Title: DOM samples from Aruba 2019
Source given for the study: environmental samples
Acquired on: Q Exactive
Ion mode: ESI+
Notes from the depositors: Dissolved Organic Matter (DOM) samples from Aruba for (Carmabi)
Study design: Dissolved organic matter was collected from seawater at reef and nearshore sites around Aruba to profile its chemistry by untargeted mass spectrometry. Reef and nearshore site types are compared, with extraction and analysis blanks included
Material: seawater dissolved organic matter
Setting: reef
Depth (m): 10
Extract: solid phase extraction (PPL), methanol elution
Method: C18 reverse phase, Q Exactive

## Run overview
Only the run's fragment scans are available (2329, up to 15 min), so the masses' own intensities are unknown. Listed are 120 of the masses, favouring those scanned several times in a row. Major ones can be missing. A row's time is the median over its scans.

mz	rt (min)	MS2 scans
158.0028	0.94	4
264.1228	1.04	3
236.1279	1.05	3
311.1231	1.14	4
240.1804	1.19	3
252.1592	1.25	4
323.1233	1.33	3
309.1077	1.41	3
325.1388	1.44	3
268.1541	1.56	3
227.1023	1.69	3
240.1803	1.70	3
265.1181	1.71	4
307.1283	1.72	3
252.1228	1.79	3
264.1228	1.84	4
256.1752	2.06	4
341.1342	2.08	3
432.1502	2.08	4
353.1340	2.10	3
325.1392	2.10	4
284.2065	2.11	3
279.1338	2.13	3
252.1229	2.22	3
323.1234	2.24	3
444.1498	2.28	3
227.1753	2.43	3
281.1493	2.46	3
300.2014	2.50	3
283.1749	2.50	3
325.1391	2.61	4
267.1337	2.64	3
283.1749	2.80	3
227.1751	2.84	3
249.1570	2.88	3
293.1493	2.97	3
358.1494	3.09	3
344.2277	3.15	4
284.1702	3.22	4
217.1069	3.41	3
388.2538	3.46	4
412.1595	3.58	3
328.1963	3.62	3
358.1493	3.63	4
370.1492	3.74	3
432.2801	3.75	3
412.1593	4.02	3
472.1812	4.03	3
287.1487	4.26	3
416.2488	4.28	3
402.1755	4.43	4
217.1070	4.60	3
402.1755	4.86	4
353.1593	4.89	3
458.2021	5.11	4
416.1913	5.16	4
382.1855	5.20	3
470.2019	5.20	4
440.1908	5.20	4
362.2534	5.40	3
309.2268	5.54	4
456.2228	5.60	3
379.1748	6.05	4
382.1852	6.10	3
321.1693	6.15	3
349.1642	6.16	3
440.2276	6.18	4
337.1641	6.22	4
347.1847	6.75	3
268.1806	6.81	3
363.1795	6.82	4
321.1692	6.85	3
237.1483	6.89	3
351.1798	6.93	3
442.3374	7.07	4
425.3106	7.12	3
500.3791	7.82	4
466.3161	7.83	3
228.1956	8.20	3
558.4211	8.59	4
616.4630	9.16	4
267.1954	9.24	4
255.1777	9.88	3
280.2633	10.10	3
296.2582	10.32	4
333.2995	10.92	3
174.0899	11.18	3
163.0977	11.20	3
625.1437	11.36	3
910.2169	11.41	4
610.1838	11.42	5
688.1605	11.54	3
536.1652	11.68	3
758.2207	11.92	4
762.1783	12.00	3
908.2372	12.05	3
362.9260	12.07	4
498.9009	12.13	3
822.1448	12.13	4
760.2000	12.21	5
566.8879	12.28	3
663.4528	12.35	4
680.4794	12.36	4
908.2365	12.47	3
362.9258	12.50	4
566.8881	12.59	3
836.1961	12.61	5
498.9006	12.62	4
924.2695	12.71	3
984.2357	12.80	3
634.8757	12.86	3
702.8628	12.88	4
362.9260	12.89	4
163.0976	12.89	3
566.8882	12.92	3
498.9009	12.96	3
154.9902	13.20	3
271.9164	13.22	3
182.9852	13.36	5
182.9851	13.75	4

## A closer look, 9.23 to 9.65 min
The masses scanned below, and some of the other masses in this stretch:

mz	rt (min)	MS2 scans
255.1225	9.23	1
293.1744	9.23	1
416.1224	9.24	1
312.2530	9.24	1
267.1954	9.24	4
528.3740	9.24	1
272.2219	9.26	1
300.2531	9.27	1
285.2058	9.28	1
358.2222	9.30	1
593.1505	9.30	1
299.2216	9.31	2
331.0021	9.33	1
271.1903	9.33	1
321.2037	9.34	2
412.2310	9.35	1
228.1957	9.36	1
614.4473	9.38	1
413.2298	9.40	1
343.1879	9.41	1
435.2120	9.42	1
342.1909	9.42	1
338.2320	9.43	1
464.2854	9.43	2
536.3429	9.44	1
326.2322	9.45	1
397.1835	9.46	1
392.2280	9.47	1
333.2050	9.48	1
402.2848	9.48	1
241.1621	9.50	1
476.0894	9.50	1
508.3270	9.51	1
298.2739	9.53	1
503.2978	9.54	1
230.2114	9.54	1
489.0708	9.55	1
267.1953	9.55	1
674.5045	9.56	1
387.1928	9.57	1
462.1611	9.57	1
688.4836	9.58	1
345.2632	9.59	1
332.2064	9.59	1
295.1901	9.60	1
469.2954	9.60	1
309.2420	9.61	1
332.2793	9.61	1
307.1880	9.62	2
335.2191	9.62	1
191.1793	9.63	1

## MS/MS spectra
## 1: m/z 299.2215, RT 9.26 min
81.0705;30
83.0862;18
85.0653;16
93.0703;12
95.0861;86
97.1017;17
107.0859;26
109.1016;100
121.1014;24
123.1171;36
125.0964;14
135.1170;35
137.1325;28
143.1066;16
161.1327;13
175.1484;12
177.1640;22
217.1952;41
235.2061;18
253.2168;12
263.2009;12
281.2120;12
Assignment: Level 3: related to the [M+H]+ ion of Brassylic acid, O=C(O)CCCCCCCCCCCC(=O)O, with +C4H6 (+54.0470 Da). Ion C17H31O4+, neutral C17H30O4. The link is tentative.
Annotated peaks:
81.0705: C6H9+
83.0862: C6H11+
85.0653: C5H9O+
93.0703: C7H9+
95.0861: C7H11+
97.1017: C7H13+
107.0859: C8H11+
109.1016: C8H13+
121.1014: C9H13+
123.1171: C9H15+
125.0964: C8H13O+
135.1170: C10H15+
137.1325: C10H17+
161.1327: C12H17+
177.1640: C13H21+
217.1952: C16H25+
235.2061: C16H27O+ (loss of CH2O2 + H2O)
253.2168: C16H29O2+ (loss of CH2O2)
263.2009: C17H27O2+ (loss of 2 H2O)
281.2120: C17H29O3+ (loss of H2O)

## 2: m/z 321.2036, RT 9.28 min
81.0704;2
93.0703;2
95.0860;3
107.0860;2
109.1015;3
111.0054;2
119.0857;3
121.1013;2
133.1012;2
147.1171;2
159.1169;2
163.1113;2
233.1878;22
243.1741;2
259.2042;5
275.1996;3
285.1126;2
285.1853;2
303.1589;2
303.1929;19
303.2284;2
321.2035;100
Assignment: Appears at about the same time as scan 1, and the two masses fit one molecule, C17H30O4, as [M+H]+ there and [M+Na]+ here. The ion is then C17H30NaO4+.
Annotated peaks:
81.0704: C6H9+
93.0703: C7H9+
95.0860: C7H11+
107.0860: C8H11+
109.1015: C8H13+
111.0054: C3H4NaO3+
119.0857: C9H11+
121.1013: C9H13+
133.1012: C10H13+
147.1171: C11H15+
159.1169: C12H15+
163.1113: C11H15O+
233.1878: C14H26NaO+ (loss of C3H4O3)
243.1741: C17H23O+
259.2042: C16H28NaO+ (loss of CH2O3)
275.1996: C16H28NaO2+ (loss of CH2O2)
303.1929: C17H28NaO3+ (loss of H2O)
321.2035: precursor

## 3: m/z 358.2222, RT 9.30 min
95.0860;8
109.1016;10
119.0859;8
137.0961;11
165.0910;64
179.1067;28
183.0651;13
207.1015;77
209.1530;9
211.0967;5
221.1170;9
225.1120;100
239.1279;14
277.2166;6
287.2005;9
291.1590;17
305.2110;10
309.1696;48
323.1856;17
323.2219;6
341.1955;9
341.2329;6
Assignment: Likely formula C18H28O6 ([M+NH4]+, ion C18H32NO6+). (p = 0.81).
Annotated peaks:
95.0860: C7H11+
109.1016: C8H13+
119.0859: C9H11+
137.0961: C9H13O+
165.0910: C10H13O2+
179.1067: C11H15O2+
183.0651: C9H11O4+
209.1530: C13H21O2+
211.0967: C11H15O4+
225.1120: C12H17O4+
239.1279: C13H19O4+
291.1590: C17H23O4+
309.1696: C17H25O5+
323.1856: C18H27O5+ (loss of H2O + NH3)
341.1955: C18H29O6+ (loss of NH3)

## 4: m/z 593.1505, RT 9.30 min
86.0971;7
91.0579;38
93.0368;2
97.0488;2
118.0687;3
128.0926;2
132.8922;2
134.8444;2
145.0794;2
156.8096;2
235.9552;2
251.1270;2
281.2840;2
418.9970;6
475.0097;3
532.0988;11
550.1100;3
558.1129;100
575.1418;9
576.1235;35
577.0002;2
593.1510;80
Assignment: Small ions: 86.0971 C5H12N+. Formula candidates: C31H30ClN2O6S+, score 0.23.

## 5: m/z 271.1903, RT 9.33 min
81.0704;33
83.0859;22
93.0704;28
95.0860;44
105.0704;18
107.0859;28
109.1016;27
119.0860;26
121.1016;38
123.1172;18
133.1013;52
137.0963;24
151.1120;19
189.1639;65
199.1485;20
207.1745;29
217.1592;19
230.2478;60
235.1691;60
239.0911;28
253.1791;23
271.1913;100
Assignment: Likely formula C15H26O4 ([M+H]+, ion C15H27O4+). (p = 0.85).
Annotated peaks:
81.0704: C6H9+
83.0859: C6H11+
93.0704: C7H9+
95.0860: C7H11+
105.0704: C8H9+
107.0859: C8H11+
109.1016: C8H13+
119.0860: C9H11+
121.1016: C9H13+
123.1172: C9H15+
133.1013: C10H13+
137.0963: C9H13O+
151.1120: C10H15O+
189.1639: C14H21+
199.1485: C15H19+
207.1745: C14H23O+ (loss of CH2O2 + H2O)
217.1592: C15H21O+ (loss of 3 H2O)
235.1691: C15H23O2+ (loss of 2 H2O)
271.1913: precursor

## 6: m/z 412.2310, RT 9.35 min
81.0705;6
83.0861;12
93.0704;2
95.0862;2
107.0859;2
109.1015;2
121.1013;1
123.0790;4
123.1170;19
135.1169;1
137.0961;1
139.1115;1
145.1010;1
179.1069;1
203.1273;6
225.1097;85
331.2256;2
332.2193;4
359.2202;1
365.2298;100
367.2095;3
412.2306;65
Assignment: Small ions: 123.1170 C9H15+, 83.0861 C6H11+, 81.0705 C6H9+.

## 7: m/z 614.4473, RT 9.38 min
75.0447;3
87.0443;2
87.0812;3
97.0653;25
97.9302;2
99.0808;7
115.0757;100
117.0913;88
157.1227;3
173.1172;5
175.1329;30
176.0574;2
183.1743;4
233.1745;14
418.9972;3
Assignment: Likely formula C30H60O11 ([M+NH4]+, ion C30H64NO11+). (p = 0.96). Likely class: Organooxygen compounds.
Ranked candidates for C30H60O11 [M+NH4]+:
CC(O)COC(C)COC(C)COC(C)COC(C)COC(C)COC(C)COC(C)COC(C)COCC1CO1 (in silico) 0.14
CC(CO)OCC(C)OCC(C)OCC(C)OCC(C)OCC(C)OCC(C)OCC(C)OCC(C)OCC1CO1 (in silico) 0.03
none of these 0.83
Annotated peaks:
97.0653: C6H9O+
99.0808: C6H11O+
115.0757: C6H11O2+
117.0913: C6H13O2+
173.1172: C9H17O3+
175.1329: C9H19O3+
183.1743: C12H23O+
233.1745: C12H25O4+

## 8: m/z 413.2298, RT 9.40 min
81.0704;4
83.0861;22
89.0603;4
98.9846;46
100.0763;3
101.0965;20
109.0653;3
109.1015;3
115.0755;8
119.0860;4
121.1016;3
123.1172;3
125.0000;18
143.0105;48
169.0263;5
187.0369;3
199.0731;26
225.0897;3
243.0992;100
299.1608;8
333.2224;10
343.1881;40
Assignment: Likely formula C18H37O8P ([M+H]+, ion C18H38O8P+). (p = 0.93). Likely class: Organic phosphoric acids and derivatives.
Annotated peaks:
83.0861: C6H11+
98.9846: H4O4P+
101.0965: C6H13O+
115.0755: C6H11O2+
125.0000: C2H6O4P+
143.0105: C2H8O5P+
169.0263: C4H10O5P+
199.0731: C6H16O5P+
243.0992: C8H20O6P+
343.1881: C14H32O7P+ (loss of C4H6O)

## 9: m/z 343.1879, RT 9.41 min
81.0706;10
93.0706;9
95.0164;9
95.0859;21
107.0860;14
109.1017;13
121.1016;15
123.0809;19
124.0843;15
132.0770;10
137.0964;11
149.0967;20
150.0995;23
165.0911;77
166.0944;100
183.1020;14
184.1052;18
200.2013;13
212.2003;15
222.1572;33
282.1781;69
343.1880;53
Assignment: Best ion formula, uncertain: C19H28NaO4+.

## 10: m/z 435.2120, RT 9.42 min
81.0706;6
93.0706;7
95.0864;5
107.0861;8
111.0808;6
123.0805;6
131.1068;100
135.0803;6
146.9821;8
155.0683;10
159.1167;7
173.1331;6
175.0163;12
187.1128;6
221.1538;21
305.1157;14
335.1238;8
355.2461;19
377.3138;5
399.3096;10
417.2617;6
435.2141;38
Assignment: Comes out with scan 8, and together they fit one molecule, C18H37O8P, as [M+H]+ there and [M+Na]+ here. The ion is then C18H37NaO8P+.
Annotated peaks:
81.0706: C6H9+
93.0706: C7H9+
95.0864: C7H11+
107.0861: C8H11+
111.0808: C7H11O+
123.0805: C8H11O+
131.1068: C7H15O2+
135.0803: C9H11O+
146.9821: C2H5NaO4P+
155.0683: C6H12NaO3+
159.1167: C12H15+
173.1331: C13H17+
187.1128: C13H15O+
221.1538: C14H21O2+
335.1238: C12H25NaO7P+
355.2461: C18H36NaO5+ (loss of HPO3)
435.2141: precursor

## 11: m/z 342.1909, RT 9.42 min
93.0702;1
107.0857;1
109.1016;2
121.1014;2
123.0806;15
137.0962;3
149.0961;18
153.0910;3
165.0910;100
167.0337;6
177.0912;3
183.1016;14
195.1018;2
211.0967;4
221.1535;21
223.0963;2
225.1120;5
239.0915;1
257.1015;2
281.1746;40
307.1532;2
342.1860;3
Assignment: Ion formula C17H28NO6+; adduct and structure open. (p = 0.99).
Annotated peaks:
123.0806: C8H11O+
149.0961: C10H13O+
165.0910: C10H13O2+
167.0337: C8H7O4+
183.1016: C10H15O3+
211.0967: C11H15O4+
221.1535: C14H21O2+
225.1120: C12H17O4+
281.1746: C16H25O4+ (loss of CH3NO2)

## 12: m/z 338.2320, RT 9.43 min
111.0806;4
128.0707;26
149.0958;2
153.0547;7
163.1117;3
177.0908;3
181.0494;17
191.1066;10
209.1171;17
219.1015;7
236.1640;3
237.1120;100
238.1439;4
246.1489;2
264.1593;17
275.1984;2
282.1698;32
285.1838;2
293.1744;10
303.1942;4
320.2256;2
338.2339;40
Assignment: Best ion formula, uncertain: C19H32NO4+. (p = 0.80).
Annotated peaks:
111.0806: C7H11O+
128.0707: C6H10NO2+
153.0547: C8H9O3+
181.0494: C9H9O4+
191.1066: C12H15O2+
209.1171: C12H17O3+
237.1120: C13H17O4+
238.1439: C13H20NO3+
264.1593: C15H22NO3+ (loss of C4H10O)
282.1698: C15H24NO4+ (loss of C4H8)
293.1744: C17H25O4+ (loss of C2H7N)
338.2339: precursor

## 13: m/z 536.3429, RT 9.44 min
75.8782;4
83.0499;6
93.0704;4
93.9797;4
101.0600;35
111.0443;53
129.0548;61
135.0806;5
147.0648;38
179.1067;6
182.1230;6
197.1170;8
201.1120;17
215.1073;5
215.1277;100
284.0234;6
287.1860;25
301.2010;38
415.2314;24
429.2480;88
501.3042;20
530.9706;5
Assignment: Likely formula C26H46O10 ([M+NH4]+, ion C26H50NO10+). (p = 0.96).
Annotated peaks:
83.0499: C5H7O+
93.0704: C7H9+
101.0600: C5H9O2+
111.0443: C6H7O2+
129.0548: C6H9O3+
135.0806: C9H11O+
147.0648: C6H11O4+
179.1067: C11H15O2+
197.1170: C11H17O3+
201.1120: C10H17O4+
215.1073: C14H15O2+
215.1277: C11H19O4+
287.1860: C15H27O5+
301.2010: C16H29O5+

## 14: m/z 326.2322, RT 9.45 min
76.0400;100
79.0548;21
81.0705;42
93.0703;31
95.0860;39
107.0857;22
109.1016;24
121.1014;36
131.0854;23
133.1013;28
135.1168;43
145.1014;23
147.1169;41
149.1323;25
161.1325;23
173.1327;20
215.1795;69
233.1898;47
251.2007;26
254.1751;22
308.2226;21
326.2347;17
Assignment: Ion formula C18H32NO4+; adduct and structure open. (p = 0.99).
Annotated peaks:
76.0400: C2H6NO2+
79.0548: C6H7+
81.0705: C6H9+
93.0703: C7H9+
95.0860: C7H11+
107.0857: C8H11+
109.1016: C8H13+
121.1014: C9H13+
131.0854: C10H11+
133.1013: C10H13+
135.1168: C10H15+
145.1014: C11H13+
147.1169: C11H15+
149.1323: C11H17+
161.1325: C12H17+
173.1327: C13H17+
215.1795: C16H23+
233.1898: C16H25O+ (loss of C2H7NO3)
251.2007: C16H27O2+ (loss of C2H5NO2)
254.1751: C14H24NO3+ (loss of C4H8O)
308.2226: C18H30NO3+ (loss of H2O)
326.2347: precursor

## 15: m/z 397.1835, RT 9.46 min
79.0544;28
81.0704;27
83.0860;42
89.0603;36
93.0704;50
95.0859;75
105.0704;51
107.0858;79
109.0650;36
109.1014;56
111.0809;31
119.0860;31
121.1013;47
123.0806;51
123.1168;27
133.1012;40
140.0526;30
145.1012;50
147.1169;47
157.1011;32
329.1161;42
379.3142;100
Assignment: Small ions: 157.1011 C12H13+, 147.1169 C11H15+, 145.1012 C11H13+, 133.1012 C10H13+, 123.1168 C9H15+, 123.0806 C8H11O+, 121.1013 C9H13+, 119.0860 C9H11+, 111.0809 C7H11O+, 109.1014 C8H13+, 109.0650 C7H9O+, 107.0858 C8H11+, 105.0704 C8H9+, 95.0859 C7H11+, 93.0704 C7H9+, 89.0603 C4H9O2+, 83.0860 C6H11+, 81.0704 C6H9+, 79.0544 C6H7+. Commonly read as 89.0603 (polyethylene glycol unit), though other structures fit.

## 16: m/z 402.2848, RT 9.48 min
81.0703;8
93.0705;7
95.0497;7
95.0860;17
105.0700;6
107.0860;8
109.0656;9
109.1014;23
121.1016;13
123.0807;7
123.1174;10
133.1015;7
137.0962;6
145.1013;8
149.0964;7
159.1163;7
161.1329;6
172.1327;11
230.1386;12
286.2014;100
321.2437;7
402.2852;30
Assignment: Ion formula C21H40NO6+; adduct and structure open. (p = 0.99).
Annotated peaks:
81.0703: C6H9+
93.0705: C7H9+
95.0497: C6H7O+
95.0860: C7H11+
105.0700: C8H9+
107.0860: C8H11+
109.0656: C7H9O+
109.1014: C8H13+
121.1016: C9H13+
123.0807: C8H11O+
123.1174: C9H15+
133.1015: C10H13+
137.0962: C9H13O+
145.1013: C11H13+
149.0964: C10H13O+
159.1163: C12H15+
161.1329: C12H17+
172.1327: C9H18NO2+
230.1386: C11H20NO4+
286.2014: C15H28NO4+
321.2437: C20H33O3+
402.2852: precursor

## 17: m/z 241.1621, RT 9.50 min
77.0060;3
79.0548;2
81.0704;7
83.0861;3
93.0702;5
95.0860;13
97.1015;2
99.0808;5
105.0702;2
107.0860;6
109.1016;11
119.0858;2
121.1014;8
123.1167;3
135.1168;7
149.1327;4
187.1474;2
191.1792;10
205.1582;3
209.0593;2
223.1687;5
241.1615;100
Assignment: Likely formula C14H24OS ([M+H]+, ion C14H25OS+). (p = 0.84).
Annotated peaks:
77.0060: C2H5OS+
79.0548: C6H7+
81.0704: C6H9+
83.0861: C6H11+
93.0702: C7H9+
95.0860: C7H11+
97.1015: C7H13+
99.0808: C6H11O+
105.0702: C8H9+
107.0860: C8H11+
109.1016: C8H13+
119.0858: C9H11+
121.1014: C9H13+
123.1167: C9H15+
135.1168: C10H15+
149.1327: C11H17+ (loss of C3H8OS)
191.1792: C14H23+ (loss of H2OS)
205.1582: C14H21O+
241.1615: precursor

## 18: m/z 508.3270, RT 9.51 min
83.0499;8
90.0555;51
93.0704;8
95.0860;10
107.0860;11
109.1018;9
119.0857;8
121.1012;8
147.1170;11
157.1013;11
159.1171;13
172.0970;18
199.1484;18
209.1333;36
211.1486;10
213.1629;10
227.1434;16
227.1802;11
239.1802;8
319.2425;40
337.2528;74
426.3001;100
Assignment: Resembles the [M+H]+ spectrum of Cholylsarcosine (CC(CCC(=O)N(C)CC(=O)O)C1CCC2C3C(O)CC4CC(O)CCC4(C)C3CC(O)C12C, m/z 480.3320); the precursor differs by +CO. Ion C28H46NO7+, neutral C28H45NO7. The scaffold is a hypothesis.
Annotated peaks:
83.0499: C5H7O+
90.0555: C3H8NO2+
93.0704: C7H9+
95.0860: C7H11+
107.0860: C8H11+
109.1018: C8H13+
119.0857: C9H11+
121.1012: C9H13+
147.1170: C11H15+
157.1013: C12H13+
159.1171: C12H15+
172.0970: C8H14NO3+
199.1484: C15H19+
209.1333: C16H17+
211.1486: C16H19+
227.1434: C16H19O+
227.1802: C17H23+
239.1802: C18H23+
426.3001: C27H40NO3+

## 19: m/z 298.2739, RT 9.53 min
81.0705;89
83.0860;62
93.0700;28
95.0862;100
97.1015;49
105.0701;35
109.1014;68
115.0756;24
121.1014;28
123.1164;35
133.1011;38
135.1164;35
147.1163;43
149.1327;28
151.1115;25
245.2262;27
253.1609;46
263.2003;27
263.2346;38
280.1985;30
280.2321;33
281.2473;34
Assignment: Ion formula C18H36NO2+; adduct and structure open. (p = 1.00).
Annotated peaks:
81.0705: C6H9+
83.0860: C6H11+
93.0700: C7H9+
95.0862: C7H11+
97.1015: C7H13+
105.0701: C8H9+
109.1014: C8H13+
115.0756: C6H11O2+
121.1014: C9H13+
123.1164: C9H15+
133.1011: C10H13+
135.1164: C10H15+
147.1163: C11H15+
149.1327: C11H17+
151.1115: C10H15O+
245.2262: C18H29+ (loss of 2 H2O + NH3)
281.2473: C18H33O2+ (loss of NH3)

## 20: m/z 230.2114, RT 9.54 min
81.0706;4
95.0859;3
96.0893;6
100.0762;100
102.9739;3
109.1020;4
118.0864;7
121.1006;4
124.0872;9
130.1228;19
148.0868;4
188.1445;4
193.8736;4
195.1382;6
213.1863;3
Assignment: Ion formula C13H28NO2+; adduct and structure open. (p = 0.96).
Annotated peaks:
100.0762: C5H10NO+
109.1020: C8H13+
118.0864: C5H12NO2+
130.1228: C7H16NO+

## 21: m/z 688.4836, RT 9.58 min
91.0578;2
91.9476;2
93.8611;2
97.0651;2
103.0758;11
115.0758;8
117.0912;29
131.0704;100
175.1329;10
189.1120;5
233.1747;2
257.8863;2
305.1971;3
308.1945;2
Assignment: Likely formula C33H66O13 ([M+NH4]+, ion C33H70NO13+). (p = 0.98).
Ranked candidates for C33H66O13 [M+NH4]+:
CC(O)COC(C)COC(C)COC(C)COC(C)COC(C)COC(C)COC(C)COC(C)COC(C)COC(C)C(=O)O (in silico) 0.12
CC(O)COC(C)COC(C)COC(C)COC(C)COC(C)COC(C)COC(C)COC(C)COC(C)COCCC(=O)O 0.06
none of these 0.82
Annotated peaks:
103.0758: C5H11O2+
115.0758: C6H11O2+
117.0912: C6H13O2+
131.0704: C6H11O3+
175.1329: C9H19O3+
189.1120: C9H17O4+

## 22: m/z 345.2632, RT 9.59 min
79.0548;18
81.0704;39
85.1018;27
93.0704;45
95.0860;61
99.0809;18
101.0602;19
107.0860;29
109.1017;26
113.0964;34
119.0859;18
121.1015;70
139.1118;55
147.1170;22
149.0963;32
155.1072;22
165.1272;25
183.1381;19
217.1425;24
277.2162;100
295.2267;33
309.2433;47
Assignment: A weak lead: FA 18:1;O3 methyl ester, C19H36O5, [M+H]+. (p = 0.53).
Annotated peaks:
79.0548: C6H7+
81.0704: C6H9+
85.1018: C6H13+
93.0704: C7H9+
95.0860: C7H11+
99.0809: C6H11O+
101.0602: C5H9O2+
107.0860: C8H11+
109.1017: C8H13+
113.0964: C7H13O+
119.0859: C9H11+
121.1015: C9H13+
139.1118: C9H15O+
147.1170: C11H15+
149.0963: C10H13O+
155.1072: C9H15O2+
165.1272: C11H17O+
183.1381: C11H19O2+
277.2162: C18H29O2+
295.2267: C18H31O3+
309.2433: C19H33O3+ (loss of 2 H2O)

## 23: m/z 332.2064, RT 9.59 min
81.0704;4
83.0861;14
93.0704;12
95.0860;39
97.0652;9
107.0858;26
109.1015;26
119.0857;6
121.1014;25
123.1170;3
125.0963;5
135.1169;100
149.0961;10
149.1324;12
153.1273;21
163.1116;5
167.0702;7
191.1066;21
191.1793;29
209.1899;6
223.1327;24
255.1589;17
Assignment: Best ion formula, uncertain: C16H30NO6+. (p = 0.60).
Annotated peaks:
83.0861: C6H11+
93.0704: C7H9+
95.0860: C7H11+
97.0652: C6H9O+
107.0858: C8H11+
109.1015: C8H13+
119.0857: C9H11+
121.1014: C9H13+
125.0963: C8H13O+
135.1169: C10H15+
149.0961: C10H13O+
149.1324: C11H17+
153.1273: C10H17O+
163.1116: C11H15O+
167.0702: C9H11O3+
191.1793: C14H23+
209.1899: C14H25O+
223.1327: C13H19O3+
255.1589: C14H23O4+ (loss of C2H7NO2)

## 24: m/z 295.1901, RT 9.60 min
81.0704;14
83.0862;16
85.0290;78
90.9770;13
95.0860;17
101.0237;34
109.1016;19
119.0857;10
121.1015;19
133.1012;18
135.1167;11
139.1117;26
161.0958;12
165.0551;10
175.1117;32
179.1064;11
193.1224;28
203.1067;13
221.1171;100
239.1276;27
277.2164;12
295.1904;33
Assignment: Likely formula C17H26O4 ([M+H]+, ion C17H27O4+). (p = 0.84).
Annotated peaks:
81.0704: C6H9+
83.0862: C6H11+
85.0290: C4H5O2+
95.0860: C7H11+
101.0237: C4H5O3+
109.1016: C8H13+
119.0857: C9H11+
121.1015: C9H13+
133.1012: C10H13+
135.1167: C10H15+
139.1117: C9H15O+
161.0958: C11H13O+
165.0551: C9H9O3+
175.1117: C12H15O+
179.1064: C11H15O2+
193.1224: C12H17O2+
221.1171: C13H17O3+ (loss of C4H10O)
239.1276: C13H19O4+ (loss of C4H8)
295.1904: precursor

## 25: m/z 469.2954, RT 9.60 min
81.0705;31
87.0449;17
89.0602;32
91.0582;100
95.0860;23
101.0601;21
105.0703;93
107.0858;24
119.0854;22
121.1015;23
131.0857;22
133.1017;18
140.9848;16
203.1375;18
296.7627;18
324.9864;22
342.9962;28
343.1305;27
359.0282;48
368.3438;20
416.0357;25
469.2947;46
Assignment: Best ion formula, uncertain: C29H41O5+. (p = 0.73).
Annotated peaks:
81.0705: C6H9+
87.0449: C4H7O2+
95.0860: C7H11+
101.0601: C5H9O2+
105.0703: C8H9+
107.0858: C8H11+
119.0854: C9H11+
121.1015: C9H13+
131.0857: C10H11+
133.1017: C10H13+
469.2947: precursor

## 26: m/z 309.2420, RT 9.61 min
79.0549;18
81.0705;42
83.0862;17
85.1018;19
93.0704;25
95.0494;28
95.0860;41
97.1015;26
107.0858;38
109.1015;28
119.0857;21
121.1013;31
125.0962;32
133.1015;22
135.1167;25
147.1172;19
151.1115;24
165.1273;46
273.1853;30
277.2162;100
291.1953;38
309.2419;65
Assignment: Appears at about the same time as scan 22, and the two masses fit one molecule, C19H36O5, as [M+H]+ there and [M+H-2H2O]+ here. The ion is then C19H33O3+.
Annotated peaks:
79.0549: C6H7+
81.0705: C6H9+
83.0862: C6H11+
85.1018: C6H13+
93.0704: C7H9+
95.0494: C6H7O+
95.0860: C7H11+
97.1015: C7H13+
107.0858: C8H11+
109.1015: C8H13+
119.0857: C9H11+
121.1013: C9H13+
125.0962: C8H13O+
133.1015: C10H13+
135.1167: C10H15+
147.1172: C11H15+
151.1115: C10H15O+
165.1273: C11H17O+
277.2162: C18H29O2+ (loss of CH4O)
309.2419: precursor

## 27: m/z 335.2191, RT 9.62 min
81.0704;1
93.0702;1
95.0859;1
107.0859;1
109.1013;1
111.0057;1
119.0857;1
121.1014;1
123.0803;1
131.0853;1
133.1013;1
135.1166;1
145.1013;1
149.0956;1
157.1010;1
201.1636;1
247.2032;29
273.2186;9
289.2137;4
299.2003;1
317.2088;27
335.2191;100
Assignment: Likely formula C18H32O4 ([M+Na]+, ion C18H32NaO4+). (p = 0.98).
Annotated peaks:
109.1013: C8H13+
111.0057: C3H4NaO3+
247.2032: C15H28NaO+ (loss of C3H4O3)
273.2186: C17H30NaO+ (loss of CH2O3)
289.2137: C17H30NaO2+ (loss of CH2O2)
317.2088: C18H30NaO3+ (loss of H2O)
335.2191: precursor

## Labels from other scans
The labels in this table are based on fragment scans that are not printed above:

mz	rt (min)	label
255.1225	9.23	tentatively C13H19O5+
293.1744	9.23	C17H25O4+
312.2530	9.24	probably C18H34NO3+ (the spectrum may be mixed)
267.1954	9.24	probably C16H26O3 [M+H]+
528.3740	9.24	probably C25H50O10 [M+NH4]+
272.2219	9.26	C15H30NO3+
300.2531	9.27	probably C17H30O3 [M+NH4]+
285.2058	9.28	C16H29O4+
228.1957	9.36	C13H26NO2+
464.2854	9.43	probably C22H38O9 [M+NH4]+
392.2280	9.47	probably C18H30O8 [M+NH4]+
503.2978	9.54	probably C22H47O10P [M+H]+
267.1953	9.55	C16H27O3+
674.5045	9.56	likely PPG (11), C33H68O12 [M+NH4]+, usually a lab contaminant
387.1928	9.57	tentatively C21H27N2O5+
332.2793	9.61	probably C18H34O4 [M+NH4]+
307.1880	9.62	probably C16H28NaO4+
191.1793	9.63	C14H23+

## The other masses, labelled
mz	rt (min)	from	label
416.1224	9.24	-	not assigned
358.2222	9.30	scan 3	probably C18H28O6 [M+NH4]+
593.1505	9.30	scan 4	not assigned
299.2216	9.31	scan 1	probably C17H30O4 [M+H]+
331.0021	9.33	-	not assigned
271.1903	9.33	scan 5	probably C15H26O4 [M+H]+
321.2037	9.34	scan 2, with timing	probably [M+Na]+ of the molecule that gives 299.2216 (C17H30O4)
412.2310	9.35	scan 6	not assigned
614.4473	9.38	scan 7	probably C30H60O11 [M+NH4]+
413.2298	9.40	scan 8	probably C18H37O8P [M+H]+
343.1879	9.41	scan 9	tentatively C19H28NaO4+
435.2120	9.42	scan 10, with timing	probably [M+Na]+ of the molecule that gives 413.2298 (C18H37O8P)
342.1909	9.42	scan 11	C17H28NO6+
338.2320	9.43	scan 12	tentatively C19H32NO4+
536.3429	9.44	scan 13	probably C26H46O10 [M+NH4]+
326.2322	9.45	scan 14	C18H32NO4+
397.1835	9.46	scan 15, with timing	probably [M+Na]+ of the molecule that gives 392.2280 (C18H30O8)
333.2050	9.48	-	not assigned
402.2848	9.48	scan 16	C21H40NO6+
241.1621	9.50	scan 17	probably C14H24OS [M+H]+
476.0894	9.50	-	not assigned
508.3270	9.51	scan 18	probably C28H45NO7 [M+H]+
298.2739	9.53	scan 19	C18H36NO2+
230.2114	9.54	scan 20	C13H28NO2+
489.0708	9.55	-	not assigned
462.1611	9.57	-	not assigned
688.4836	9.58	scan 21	probably C33H66O13 [M+NH4]+
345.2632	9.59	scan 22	tentatively FA 18:1;O3 methyl ester, C19H36O5 [M+H]+
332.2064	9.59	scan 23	tentatively C16H30NO6+
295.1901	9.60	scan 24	probably C17H26O4 [M+H]+
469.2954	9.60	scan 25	tentatively C29H41O5+
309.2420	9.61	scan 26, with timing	probably [M+H-2H2O]+ of the molecule that gives 345.2632 (tentatively FA 18:1;O3 methyl ester)
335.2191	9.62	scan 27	probably C18H32O4 [M+Na]+

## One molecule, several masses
- At 9.31 min, 2 masses probably come from one molecule, C17H30O4: 299.2216 [M+H]+ and 321.2037 [M+Na]+.
- At 9.40 min, 2 masses probably come from one molecule, C18H37O8P: 413.2298 [M+H]+ and 435.2120 [M+Na]+.
- At 9.47 min, 2 masses probably come from one molecule, C18H30O8: 392.2280 [M+NH4]+ and 397.1835 [M+Na]+.
- At 9.59 min, 2 masses probably come from one molecule, tentatively FA 18:1;O3 methyl ester (C19H36O5): 345.2632 [M+H]+ and 309.2420 [M+H-2H2O]+.